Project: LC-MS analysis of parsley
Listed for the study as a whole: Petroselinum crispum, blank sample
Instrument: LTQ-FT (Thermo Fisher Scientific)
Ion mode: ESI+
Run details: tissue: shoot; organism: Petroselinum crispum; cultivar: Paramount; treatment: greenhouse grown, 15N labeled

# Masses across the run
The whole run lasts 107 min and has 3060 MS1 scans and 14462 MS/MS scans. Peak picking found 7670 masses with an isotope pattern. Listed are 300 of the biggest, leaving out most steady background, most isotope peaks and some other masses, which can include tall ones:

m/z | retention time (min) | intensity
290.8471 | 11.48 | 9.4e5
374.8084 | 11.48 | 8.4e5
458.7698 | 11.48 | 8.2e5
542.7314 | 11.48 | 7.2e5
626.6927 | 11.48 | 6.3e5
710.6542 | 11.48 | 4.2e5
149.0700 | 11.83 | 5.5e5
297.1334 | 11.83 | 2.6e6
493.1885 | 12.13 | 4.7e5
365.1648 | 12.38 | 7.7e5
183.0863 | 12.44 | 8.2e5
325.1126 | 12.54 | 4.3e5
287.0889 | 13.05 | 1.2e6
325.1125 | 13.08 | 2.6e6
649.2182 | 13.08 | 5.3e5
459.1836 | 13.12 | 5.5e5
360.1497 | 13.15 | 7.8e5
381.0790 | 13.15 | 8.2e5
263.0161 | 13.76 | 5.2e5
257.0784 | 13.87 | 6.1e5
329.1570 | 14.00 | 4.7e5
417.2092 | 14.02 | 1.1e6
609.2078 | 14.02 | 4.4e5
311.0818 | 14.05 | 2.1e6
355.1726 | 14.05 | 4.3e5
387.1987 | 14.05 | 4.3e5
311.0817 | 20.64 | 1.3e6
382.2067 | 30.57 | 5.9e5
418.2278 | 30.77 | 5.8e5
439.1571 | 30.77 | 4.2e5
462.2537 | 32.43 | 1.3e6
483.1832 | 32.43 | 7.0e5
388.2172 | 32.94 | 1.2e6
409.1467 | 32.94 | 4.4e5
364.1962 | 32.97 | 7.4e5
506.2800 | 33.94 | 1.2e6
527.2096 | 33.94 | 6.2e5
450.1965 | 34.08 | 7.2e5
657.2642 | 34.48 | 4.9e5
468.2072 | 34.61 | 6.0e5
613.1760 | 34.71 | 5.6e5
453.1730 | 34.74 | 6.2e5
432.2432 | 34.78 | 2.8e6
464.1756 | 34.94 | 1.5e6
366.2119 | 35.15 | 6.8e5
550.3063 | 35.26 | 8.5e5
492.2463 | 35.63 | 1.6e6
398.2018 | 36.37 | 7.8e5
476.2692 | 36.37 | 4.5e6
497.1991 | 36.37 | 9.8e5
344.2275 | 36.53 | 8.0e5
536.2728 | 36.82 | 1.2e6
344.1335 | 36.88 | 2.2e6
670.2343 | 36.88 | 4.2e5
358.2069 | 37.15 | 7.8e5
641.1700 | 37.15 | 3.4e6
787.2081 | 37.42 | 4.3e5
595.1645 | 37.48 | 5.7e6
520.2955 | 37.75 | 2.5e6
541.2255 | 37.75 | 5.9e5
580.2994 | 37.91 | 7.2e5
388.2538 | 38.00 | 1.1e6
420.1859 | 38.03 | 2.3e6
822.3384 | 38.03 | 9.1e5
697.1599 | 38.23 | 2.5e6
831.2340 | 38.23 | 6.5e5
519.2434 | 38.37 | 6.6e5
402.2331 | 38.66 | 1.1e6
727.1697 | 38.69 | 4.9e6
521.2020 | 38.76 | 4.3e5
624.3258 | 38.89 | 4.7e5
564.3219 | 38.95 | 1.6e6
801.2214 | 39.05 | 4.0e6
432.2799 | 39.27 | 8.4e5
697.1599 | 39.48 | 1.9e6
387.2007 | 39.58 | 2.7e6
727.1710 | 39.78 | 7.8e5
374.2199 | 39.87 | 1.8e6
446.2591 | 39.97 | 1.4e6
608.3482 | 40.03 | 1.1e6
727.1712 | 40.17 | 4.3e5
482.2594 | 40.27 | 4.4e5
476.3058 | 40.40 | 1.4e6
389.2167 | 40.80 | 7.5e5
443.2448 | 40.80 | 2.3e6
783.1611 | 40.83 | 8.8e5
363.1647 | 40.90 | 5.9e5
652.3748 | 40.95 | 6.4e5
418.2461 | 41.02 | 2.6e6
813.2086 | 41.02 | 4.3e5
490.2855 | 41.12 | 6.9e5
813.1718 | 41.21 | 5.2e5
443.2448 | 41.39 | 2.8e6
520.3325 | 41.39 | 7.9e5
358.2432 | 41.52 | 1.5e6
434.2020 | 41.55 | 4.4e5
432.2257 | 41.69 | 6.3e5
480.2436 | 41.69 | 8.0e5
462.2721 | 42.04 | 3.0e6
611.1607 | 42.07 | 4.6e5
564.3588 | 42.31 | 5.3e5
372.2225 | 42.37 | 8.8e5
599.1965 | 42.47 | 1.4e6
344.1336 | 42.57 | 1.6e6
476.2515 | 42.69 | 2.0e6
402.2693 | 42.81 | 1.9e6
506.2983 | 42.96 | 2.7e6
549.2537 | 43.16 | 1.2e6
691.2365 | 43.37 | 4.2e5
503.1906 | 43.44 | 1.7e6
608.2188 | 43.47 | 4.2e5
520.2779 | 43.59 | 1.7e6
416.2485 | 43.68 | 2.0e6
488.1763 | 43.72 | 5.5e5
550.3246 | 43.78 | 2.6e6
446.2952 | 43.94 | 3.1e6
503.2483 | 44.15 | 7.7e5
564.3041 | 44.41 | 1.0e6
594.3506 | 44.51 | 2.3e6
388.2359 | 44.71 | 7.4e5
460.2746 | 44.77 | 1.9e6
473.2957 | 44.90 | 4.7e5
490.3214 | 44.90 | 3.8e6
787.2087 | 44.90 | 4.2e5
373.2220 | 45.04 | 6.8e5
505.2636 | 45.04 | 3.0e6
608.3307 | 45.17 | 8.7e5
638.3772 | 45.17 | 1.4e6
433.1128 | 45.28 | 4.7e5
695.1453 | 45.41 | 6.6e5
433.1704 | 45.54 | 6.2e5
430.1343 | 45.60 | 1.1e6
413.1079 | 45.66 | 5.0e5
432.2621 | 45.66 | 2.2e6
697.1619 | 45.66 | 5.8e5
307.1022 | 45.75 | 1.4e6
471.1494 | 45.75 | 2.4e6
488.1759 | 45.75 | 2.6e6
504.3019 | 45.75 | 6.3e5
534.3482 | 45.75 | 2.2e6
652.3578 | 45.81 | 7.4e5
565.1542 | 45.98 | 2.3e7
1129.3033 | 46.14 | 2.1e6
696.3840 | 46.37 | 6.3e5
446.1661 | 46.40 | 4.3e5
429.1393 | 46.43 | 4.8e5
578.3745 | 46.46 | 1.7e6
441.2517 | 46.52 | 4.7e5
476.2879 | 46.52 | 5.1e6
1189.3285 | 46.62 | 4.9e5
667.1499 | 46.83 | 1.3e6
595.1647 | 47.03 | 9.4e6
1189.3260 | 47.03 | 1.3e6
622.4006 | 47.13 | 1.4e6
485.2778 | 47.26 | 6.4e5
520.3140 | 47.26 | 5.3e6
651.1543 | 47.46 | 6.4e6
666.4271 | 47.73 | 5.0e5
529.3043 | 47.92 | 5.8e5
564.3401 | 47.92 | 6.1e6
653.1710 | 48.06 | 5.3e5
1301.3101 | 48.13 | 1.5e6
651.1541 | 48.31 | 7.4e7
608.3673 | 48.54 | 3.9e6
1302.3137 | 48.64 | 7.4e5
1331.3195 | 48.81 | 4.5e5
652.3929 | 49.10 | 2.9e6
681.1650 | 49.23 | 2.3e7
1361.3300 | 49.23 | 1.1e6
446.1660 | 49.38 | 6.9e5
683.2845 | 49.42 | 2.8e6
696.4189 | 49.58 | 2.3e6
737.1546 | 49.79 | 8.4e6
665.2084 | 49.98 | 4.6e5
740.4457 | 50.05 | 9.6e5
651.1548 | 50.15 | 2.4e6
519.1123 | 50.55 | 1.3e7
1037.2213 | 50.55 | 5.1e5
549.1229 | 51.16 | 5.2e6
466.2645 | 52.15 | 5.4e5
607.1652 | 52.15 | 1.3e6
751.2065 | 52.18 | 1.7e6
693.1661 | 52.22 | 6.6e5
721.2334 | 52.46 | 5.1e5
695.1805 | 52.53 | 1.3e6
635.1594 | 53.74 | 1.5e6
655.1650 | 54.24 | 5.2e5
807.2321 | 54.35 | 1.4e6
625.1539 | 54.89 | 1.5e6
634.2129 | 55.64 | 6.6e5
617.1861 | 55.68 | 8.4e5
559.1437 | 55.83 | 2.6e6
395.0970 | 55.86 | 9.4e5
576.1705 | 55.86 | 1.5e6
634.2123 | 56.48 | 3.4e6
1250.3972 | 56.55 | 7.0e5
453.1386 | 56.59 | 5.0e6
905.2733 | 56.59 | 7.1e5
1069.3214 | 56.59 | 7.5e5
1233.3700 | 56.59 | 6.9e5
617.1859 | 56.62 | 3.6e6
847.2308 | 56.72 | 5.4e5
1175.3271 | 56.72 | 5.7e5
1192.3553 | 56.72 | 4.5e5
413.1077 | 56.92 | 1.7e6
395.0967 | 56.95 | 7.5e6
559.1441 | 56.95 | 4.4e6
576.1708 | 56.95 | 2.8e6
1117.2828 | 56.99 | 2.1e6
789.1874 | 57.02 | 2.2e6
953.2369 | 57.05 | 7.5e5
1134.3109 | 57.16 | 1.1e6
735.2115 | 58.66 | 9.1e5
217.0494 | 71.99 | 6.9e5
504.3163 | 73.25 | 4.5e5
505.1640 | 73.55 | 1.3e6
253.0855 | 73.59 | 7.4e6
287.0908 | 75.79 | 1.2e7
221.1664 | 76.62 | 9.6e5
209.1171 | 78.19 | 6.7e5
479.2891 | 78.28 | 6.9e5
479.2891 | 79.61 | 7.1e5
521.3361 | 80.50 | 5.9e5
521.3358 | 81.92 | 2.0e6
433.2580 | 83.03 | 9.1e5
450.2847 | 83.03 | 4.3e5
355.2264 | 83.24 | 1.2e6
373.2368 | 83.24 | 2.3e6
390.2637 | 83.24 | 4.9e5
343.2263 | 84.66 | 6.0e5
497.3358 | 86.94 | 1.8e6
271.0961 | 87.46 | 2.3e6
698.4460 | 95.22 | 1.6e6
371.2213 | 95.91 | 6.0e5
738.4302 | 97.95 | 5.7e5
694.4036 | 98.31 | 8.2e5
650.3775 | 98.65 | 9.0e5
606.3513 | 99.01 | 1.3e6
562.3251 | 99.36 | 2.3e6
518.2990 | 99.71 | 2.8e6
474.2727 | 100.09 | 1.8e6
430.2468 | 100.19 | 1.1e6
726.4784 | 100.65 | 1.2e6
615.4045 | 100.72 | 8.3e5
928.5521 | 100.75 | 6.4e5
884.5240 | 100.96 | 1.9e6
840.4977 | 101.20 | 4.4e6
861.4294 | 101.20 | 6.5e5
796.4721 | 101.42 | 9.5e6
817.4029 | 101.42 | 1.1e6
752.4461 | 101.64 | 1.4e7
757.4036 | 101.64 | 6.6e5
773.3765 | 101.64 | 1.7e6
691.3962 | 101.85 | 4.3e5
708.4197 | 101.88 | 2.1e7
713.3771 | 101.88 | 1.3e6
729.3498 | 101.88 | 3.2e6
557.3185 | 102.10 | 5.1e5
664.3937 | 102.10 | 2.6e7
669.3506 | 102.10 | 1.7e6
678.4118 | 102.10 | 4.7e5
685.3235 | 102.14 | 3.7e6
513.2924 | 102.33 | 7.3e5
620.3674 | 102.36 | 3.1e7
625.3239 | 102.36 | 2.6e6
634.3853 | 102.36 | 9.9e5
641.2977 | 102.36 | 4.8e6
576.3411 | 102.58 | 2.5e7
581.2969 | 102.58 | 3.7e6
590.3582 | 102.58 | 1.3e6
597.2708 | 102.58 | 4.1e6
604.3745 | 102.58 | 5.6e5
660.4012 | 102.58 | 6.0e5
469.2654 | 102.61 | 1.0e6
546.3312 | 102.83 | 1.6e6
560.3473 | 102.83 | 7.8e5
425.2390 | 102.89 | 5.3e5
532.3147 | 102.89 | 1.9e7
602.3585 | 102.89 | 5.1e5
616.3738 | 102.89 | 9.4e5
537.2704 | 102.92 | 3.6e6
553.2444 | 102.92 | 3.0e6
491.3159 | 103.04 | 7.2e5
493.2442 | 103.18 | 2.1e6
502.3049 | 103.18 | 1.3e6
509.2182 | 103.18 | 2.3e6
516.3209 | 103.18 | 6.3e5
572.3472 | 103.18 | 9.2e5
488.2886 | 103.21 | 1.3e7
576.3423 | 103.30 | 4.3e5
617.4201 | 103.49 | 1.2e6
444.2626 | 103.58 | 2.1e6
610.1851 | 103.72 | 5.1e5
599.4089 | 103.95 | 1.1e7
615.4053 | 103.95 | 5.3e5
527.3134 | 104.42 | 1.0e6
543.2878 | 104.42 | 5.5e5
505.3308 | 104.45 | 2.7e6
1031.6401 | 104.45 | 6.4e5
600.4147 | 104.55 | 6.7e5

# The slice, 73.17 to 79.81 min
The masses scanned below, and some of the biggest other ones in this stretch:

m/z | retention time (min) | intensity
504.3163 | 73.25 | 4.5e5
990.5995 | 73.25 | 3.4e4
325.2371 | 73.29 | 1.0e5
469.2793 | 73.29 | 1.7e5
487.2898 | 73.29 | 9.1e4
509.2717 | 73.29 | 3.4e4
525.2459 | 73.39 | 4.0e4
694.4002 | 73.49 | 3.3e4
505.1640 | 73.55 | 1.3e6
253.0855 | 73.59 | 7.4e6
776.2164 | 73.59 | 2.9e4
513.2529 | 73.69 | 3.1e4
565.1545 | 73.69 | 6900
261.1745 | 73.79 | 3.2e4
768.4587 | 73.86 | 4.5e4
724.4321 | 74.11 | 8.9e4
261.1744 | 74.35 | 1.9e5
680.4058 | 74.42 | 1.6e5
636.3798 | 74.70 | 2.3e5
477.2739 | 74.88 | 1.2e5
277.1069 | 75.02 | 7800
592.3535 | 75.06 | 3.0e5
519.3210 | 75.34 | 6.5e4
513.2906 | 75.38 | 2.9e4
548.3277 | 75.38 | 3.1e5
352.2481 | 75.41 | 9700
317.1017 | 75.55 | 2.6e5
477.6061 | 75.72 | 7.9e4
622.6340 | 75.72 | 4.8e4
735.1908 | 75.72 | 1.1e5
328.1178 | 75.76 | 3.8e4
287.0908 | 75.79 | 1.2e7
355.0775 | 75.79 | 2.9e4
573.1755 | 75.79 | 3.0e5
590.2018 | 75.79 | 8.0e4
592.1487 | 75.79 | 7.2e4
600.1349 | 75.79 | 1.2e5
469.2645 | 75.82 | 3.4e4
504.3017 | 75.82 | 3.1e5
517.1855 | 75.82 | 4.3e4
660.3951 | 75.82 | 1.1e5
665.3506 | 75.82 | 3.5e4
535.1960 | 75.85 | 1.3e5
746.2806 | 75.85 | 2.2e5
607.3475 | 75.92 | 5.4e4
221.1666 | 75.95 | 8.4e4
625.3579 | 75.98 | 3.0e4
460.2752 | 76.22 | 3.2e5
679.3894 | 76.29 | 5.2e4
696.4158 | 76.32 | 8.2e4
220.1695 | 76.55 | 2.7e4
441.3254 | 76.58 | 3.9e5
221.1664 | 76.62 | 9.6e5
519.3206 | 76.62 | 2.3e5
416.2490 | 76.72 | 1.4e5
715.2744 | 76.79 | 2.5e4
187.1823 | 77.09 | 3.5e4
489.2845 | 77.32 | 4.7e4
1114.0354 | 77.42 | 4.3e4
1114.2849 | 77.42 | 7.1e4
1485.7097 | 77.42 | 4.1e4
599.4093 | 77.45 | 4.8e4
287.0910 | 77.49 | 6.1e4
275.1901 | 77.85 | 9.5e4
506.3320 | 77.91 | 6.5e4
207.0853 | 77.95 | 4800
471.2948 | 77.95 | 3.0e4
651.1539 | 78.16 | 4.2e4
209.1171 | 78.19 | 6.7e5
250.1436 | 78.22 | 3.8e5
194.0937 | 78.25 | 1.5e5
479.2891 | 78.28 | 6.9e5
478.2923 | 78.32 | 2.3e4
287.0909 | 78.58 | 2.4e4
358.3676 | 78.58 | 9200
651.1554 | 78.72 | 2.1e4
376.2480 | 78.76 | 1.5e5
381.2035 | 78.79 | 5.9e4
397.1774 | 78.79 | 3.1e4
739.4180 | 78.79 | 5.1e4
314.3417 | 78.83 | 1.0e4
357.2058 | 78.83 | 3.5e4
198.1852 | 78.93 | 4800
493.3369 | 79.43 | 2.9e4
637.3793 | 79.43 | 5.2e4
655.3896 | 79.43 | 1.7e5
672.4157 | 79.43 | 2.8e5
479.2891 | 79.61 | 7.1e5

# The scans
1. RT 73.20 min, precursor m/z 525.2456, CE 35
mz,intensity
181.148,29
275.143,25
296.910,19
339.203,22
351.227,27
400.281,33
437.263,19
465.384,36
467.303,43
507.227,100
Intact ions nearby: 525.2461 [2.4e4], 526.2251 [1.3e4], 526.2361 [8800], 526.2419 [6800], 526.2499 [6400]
Best ion formula, uncertain: C28H38NaO8+. Some main peaks are unassigned, so the spectrum may be mixed.

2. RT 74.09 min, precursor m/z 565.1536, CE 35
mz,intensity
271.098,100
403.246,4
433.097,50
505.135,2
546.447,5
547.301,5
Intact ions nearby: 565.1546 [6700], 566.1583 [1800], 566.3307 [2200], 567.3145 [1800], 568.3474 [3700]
Formula candidates: C26H29O14+ 0.82. The first would be C26H28O14 as [M+H]+. If C26H29O14+: assigned product ions: 433.097 C17H21O13+, 271.098 C16H15O4+.

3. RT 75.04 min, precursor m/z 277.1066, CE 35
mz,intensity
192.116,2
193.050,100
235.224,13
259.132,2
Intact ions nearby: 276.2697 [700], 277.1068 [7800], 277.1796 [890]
The ion is C15H17O5+. Likely class: Coumarins and derivatives.

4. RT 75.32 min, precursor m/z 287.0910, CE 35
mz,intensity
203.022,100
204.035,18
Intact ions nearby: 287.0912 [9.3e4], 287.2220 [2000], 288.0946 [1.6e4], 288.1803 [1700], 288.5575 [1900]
Best ion formula, uncertain: C16H15O5+. A better scan would help confirm this. Some main peaks are unassigned, so the spectrum may be mixed.

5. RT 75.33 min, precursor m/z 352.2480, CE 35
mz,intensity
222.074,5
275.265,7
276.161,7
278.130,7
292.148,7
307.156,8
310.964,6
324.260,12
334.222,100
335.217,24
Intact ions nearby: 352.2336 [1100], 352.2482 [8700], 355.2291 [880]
Best ion formula, uncertain: C20H34NO4+. A better scan would help confirm this. Some main peaks are unassigned, so the spectrum may be mixed.

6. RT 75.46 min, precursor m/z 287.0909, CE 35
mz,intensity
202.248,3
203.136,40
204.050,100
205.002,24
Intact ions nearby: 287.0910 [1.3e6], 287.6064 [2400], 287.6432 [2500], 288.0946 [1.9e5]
Best ion formula, uncertain: C16H15O5+. A better scan would help confirm this. Some main peaks are unassigned, so the spectrum may be mixed.

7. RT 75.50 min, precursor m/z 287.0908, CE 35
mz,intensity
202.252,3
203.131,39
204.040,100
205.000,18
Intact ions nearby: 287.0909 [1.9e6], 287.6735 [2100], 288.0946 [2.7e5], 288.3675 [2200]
Best ion formula, uncertain: C16H15O5+. A better scan would help confirm this.

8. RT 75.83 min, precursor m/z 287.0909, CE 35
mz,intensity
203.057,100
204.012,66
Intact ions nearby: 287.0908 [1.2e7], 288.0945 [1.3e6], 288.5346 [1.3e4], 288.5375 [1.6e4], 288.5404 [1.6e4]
Best ion formula, uncertain: C16H15O5+. A better scan would help confirm this. Some main peaks are unassigned, so the spectrum may be mixed.

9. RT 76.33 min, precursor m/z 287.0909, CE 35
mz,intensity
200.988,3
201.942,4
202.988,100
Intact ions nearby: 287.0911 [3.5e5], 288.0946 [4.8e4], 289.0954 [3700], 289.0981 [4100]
Best ion formula, uncertain: C16H15O5+. A better scan would help confirm this. Some main peaks are unassigned, so the spectrum may be mixed.

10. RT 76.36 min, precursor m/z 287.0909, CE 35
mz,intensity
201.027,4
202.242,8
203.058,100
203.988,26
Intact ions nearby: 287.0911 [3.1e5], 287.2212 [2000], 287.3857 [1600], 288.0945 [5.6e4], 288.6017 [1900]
Best ion formula, uncertain: C16H15O5+. A better scan would help confirm this. Some main peaks are unassigned, so the spectrum may be mixed.

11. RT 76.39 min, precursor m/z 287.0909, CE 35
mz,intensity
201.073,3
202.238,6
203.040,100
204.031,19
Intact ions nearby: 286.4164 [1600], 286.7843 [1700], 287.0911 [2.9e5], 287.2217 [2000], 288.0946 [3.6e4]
Best ion formula, uncertain: C16H15O5+. A better scan would help confirm this. Some main peaks are unassigned, so the spectrum may be mixed.

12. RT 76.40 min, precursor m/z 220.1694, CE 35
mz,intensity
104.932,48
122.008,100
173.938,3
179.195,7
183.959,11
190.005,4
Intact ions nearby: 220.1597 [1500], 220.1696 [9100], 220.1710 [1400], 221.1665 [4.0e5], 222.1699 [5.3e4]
Best ion formula, uncertain: C14H22NO+. Some main peaks are unassigned, so the spectrum may be mixed.

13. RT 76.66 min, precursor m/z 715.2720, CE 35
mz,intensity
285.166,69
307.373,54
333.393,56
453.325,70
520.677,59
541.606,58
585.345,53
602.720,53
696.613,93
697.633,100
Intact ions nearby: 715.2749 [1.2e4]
Best ion formula, uncertain: C38H44NaO12+. Some main peaks are unassigned, so the spectrum may be mixed.

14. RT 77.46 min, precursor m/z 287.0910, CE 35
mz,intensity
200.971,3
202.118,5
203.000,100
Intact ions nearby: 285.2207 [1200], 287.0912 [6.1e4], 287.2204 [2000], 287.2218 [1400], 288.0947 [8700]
Best ion formula, uncertain: C16H15O5+. A better scan would help confirm this. Some main peaks are unassigned, so the spectrum may be mixed.

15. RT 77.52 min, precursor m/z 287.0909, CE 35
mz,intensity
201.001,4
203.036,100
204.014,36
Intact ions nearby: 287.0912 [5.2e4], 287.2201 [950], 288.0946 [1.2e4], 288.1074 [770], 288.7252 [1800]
Best ion formula, uncertain: C16H15O5+. A better scan would help confirm this.

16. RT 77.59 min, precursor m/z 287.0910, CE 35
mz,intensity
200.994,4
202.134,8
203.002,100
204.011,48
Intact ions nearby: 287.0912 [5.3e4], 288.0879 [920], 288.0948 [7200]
Best ion formula, uncertain: C16H15O5+. A better scan would help confirm this. Some main peaks are unassigned, so the spectrum may be mixed.

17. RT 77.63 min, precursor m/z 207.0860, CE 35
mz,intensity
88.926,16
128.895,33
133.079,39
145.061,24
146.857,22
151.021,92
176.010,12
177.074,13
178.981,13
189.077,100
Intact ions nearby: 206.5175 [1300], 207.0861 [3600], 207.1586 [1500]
No annotation.

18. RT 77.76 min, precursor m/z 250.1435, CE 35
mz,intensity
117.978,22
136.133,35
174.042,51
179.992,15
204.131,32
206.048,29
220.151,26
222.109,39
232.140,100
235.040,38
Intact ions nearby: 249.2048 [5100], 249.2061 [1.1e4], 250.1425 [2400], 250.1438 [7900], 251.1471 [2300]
Best ion formula, uncertain: C14H20NO3+. Some main peaks are unassigned, so the spectrum may be mixed.

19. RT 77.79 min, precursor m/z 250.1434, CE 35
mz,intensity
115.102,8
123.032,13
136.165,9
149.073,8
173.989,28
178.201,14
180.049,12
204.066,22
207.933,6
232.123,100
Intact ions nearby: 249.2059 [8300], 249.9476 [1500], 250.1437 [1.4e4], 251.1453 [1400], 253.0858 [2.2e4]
Best ion formula, uncertain: C14H20NO3+. A better scan would help confirm this. Some main peaks are unassigned, so the spectrum may be mixed.

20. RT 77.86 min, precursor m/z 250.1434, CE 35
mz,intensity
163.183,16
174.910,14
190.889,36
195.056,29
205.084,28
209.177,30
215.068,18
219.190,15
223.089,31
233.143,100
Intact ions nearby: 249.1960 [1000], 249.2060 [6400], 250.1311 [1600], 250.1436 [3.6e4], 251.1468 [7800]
Best ion formula, uncertain: C14H20NO3+. A better scan would help confirm this. Some main peaks are unassigned, so the spectrum may be mixed.

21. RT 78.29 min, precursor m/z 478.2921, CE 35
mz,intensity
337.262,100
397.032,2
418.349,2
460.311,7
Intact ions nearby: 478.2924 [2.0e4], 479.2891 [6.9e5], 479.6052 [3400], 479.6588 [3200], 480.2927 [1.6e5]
Formula candidates: C23H45NO7P+ 0.25.

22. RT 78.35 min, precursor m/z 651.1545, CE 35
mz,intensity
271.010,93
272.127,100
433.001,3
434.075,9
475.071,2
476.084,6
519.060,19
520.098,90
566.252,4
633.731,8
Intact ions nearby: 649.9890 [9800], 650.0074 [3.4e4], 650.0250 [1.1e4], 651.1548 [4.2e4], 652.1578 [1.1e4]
Formula candidates: C23H32N4O16P+ 0.08.

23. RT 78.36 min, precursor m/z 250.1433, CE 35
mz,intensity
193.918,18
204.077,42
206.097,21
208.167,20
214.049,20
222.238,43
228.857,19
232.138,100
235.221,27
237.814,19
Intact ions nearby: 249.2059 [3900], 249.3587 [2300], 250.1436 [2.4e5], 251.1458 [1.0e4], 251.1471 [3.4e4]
Best ion formula, uncertain: C14H20NO3+. Some main peaks are unassigned, so the spectrum may be mixed.

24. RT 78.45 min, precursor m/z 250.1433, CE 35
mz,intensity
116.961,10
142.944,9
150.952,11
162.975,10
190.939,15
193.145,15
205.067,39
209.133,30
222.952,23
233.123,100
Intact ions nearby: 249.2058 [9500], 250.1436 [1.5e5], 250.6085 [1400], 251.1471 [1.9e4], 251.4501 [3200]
Best ion formula, uncertain: C14H20NO3+. Some main peaks are unassigned, so the spectrum may be mixed.

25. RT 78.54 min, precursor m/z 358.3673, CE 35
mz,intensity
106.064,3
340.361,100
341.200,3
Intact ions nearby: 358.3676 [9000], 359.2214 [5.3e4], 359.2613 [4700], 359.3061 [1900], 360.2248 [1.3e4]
Best ion formula, uncertain: C22H48NO2+. A better scan would help confirm this.

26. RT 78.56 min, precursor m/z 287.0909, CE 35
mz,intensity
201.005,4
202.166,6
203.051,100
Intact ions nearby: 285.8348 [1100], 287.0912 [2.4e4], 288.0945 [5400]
Best ion formula, uncertain: C16H15O5+. A better scan would help confirm this. Some main peaks are unassigned, so the spectrum may be mixed.

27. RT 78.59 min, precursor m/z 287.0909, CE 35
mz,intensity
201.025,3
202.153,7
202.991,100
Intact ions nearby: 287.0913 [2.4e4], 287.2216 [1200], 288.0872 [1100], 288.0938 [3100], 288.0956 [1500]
Best ion formula, uncertain: C16H15O5+. A better scan would help confirm this. Some main peaks are unassigned, so the spectrum may be mixed.

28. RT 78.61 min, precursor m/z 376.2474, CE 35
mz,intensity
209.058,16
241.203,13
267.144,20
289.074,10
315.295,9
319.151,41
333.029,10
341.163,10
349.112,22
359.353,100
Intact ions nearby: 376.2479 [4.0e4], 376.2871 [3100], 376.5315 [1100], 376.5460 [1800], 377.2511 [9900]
Best ion formula, uncertain: C22H34NO4+. Some main peaks are unassigned, so the spectrum may be mixed.

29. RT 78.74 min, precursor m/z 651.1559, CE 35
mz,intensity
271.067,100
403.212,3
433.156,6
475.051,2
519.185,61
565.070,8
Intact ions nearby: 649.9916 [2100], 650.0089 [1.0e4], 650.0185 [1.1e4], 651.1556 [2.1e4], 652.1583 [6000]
Formula candidates: C21H37N2O17P2+ 0.43.

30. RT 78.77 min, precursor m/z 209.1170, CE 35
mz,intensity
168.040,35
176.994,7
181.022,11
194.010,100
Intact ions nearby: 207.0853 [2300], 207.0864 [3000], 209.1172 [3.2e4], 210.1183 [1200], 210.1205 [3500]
Best ion formula, uncertain: C12H17O3+. Some main peaks are unassigned, so the spectrum may be mixed.

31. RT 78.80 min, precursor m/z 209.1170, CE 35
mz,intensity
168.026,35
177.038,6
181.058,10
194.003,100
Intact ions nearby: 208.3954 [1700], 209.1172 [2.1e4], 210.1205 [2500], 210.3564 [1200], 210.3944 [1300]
Best ion formula, uncertain: C12H17O3+. Some main peaks are unassigned, so the spectrum may be mixed.

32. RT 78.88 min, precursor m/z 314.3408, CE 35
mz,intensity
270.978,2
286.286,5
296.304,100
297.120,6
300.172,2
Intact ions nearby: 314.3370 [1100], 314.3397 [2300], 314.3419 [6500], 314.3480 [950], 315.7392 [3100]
Best ion formula, uncertain: C20H44NO+. A better scan would help confirm this. Some main peaks are unassigned, so the spectrum may be mixed. The spectrum may be mixed.

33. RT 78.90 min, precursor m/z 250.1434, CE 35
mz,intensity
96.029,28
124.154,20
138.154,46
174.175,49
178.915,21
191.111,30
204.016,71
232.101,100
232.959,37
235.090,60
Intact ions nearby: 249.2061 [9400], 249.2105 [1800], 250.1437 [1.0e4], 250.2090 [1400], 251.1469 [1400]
Best ion formula, uncertain: C14H20NO3+. Some main peaks are unassigned, so the spectrum may be mixed.

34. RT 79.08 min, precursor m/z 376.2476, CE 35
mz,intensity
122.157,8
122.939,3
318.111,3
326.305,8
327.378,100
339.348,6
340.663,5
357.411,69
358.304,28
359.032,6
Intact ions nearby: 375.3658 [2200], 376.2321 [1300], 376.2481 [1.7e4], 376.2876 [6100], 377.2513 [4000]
Best ion formula, uncertain: C22H34NO4+. Some main peaks are unassigned, so the spectrum may be mixed.

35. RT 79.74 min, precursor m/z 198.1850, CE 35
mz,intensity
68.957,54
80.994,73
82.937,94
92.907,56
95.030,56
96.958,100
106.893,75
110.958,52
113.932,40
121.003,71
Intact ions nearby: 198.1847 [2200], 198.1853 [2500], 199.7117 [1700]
Not annotated.

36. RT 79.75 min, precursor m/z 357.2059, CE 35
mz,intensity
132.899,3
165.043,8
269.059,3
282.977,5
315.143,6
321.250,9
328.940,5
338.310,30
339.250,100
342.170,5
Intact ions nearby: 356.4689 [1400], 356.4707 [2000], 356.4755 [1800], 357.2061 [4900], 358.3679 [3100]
Best ion formula, uncertain: C22H29O4+. Another ion of the same compound would help confirm this. Some main peaks are unassigned, so the spectrum may be mixed. The spectrum may be mixed.

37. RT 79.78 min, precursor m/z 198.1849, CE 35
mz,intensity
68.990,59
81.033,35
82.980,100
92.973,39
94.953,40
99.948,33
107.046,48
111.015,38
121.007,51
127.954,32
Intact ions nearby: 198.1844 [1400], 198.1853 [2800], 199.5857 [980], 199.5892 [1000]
No confident match or formula.

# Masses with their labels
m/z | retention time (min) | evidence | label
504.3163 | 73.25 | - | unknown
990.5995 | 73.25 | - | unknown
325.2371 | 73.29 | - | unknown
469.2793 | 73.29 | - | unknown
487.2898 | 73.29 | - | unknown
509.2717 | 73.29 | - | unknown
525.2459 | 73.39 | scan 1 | tentatively C28H38NaO8+ (the spectrum may be mixed)
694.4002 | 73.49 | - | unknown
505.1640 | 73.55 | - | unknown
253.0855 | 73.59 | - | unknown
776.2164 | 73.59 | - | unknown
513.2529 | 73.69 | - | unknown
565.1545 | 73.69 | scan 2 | unknown
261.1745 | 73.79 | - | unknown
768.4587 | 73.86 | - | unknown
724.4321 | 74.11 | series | likely a PEG-type polymer or detergent, in a series with steps of C2H4O
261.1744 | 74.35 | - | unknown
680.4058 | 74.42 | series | likely a PEG-type polymer or detergent, in a series with steps of C2H4O
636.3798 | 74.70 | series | likely a PEG-type polymer or detergent, in a series with steps of C2H4O
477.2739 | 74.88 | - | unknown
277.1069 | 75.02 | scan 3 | C15H17O5+
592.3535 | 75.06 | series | likely a PEG-type polymer or detergent, in a series with steps of C2H4O
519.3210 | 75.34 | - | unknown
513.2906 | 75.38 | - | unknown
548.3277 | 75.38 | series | likely a PEG-type polymer or detergent, in a series with steps of C2H4O
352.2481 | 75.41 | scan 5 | tentatively C20H34NO4+ (the spectrum may be mixed)
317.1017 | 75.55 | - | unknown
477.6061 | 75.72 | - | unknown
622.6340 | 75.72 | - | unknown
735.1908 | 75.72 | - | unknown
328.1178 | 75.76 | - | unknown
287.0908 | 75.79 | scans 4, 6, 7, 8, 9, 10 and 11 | tentatively C16H15O5+ (the spectrum may be mixed), which with 573.1755 and 590.2018 fits [M+H]+ of C16H14O5
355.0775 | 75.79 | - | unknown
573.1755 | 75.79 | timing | probably [2M+H]+ of the molecule that gives 287.0908 (tentatively C16H14O5)
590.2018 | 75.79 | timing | probably [2M+NH4]+ of the molecule that gives 287.0908 (tentatively C16H14O5)
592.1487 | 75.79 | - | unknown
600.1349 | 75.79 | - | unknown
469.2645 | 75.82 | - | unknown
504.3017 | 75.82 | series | likely a PEG-type polymer or detergent, in a series with steps of C2H4O
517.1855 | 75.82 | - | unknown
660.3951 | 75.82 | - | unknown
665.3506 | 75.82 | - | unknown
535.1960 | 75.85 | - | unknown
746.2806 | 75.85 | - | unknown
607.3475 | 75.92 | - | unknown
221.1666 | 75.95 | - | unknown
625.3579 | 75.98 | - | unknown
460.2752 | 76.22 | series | likely a PEG-type polymer or detergent, in a series with steps of C2H4O
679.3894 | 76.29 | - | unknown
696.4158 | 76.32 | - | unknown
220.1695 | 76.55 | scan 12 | tentatively C14H22NO+ (the spectrum may be mixed)
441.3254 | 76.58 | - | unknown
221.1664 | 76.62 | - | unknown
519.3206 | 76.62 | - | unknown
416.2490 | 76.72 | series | likely a PEG-type polymer or detergent, in a series with steps of C2H4O
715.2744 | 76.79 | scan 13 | tentatively C38H44NaO12+ (the spectrum may be mixed)
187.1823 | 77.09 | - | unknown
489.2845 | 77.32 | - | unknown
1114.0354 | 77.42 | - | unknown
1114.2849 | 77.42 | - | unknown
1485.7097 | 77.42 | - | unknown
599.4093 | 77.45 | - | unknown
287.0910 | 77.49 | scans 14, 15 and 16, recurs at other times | tentatively C16H15O5+ (the spectrum may be mixed) (perhaps background, or a peak's tail)
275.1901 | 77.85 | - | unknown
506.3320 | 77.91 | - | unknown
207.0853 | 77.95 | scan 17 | unknown
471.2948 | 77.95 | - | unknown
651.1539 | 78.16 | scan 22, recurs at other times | unknown (perhaps background, or a peak's tail)
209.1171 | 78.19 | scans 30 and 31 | tentatively C12H17O3+ (the spectrum may be mixed)
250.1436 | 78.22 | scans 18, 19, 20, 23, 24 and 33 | tentatively C14H20NO3+ (the spectrum may be mixed)
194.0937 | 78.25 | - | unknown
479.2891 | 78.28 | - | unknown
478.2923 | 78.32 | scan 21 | unknown
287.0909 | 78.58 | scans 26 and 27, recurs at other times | tentatively C16H15O5+ (the spectrum may be mixed) (perhaps background, or a peak's tail)
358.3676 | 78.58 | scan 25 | tentatively C22H48NO2+
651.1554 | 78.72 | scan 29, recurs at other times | unknown (perhaps background, or a peak's tail)
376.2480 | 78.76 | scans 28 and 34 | tentatively C22H34NO4+ (the spectrum may be mixed), which with 381.2035, 397.1774 and 739.4180 fits [M+NH4]+ of C22H30O4
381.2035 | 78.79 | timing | probably [M+Na]+ of the molecule that gives 376.2480 (tentatively C22H30O4)
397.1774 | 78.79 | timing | probably [M+K]+ of the molecule that gives 376.2480 (tentatively C22H30O4)
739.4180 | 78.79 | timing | probably [2M+Na]+ of the molecule that gives 376.2480 (tentatively C22H30O4)
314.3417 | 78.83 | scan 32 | tentatively C20H44NO+ (the spectrum may be mixed)
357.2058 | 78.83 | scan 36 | tentatively C22H29O4+ (the spectrum may be mixed)
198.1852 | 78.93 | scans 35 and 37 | unknown
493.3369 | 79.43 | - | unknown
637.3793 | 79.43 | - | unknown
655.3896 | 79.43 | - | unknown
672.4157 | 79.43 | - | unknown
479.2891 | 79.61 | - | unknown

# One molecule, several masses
- At 75.79 min, 3 masses probably come from one molecule, C16H14O5: 287.0908 [M+H]+, 573.1755 [2M+H]+ and 590.2018 [2M+NH4]+.
- At 78.76 min, 4 masses probably come from one molecule, C22H30O4: 376.2480 [M+NH4]+, 381.2035 [M+Na]+, 397.1774 [M+K]+ and 739.4180 [2M+Na]+.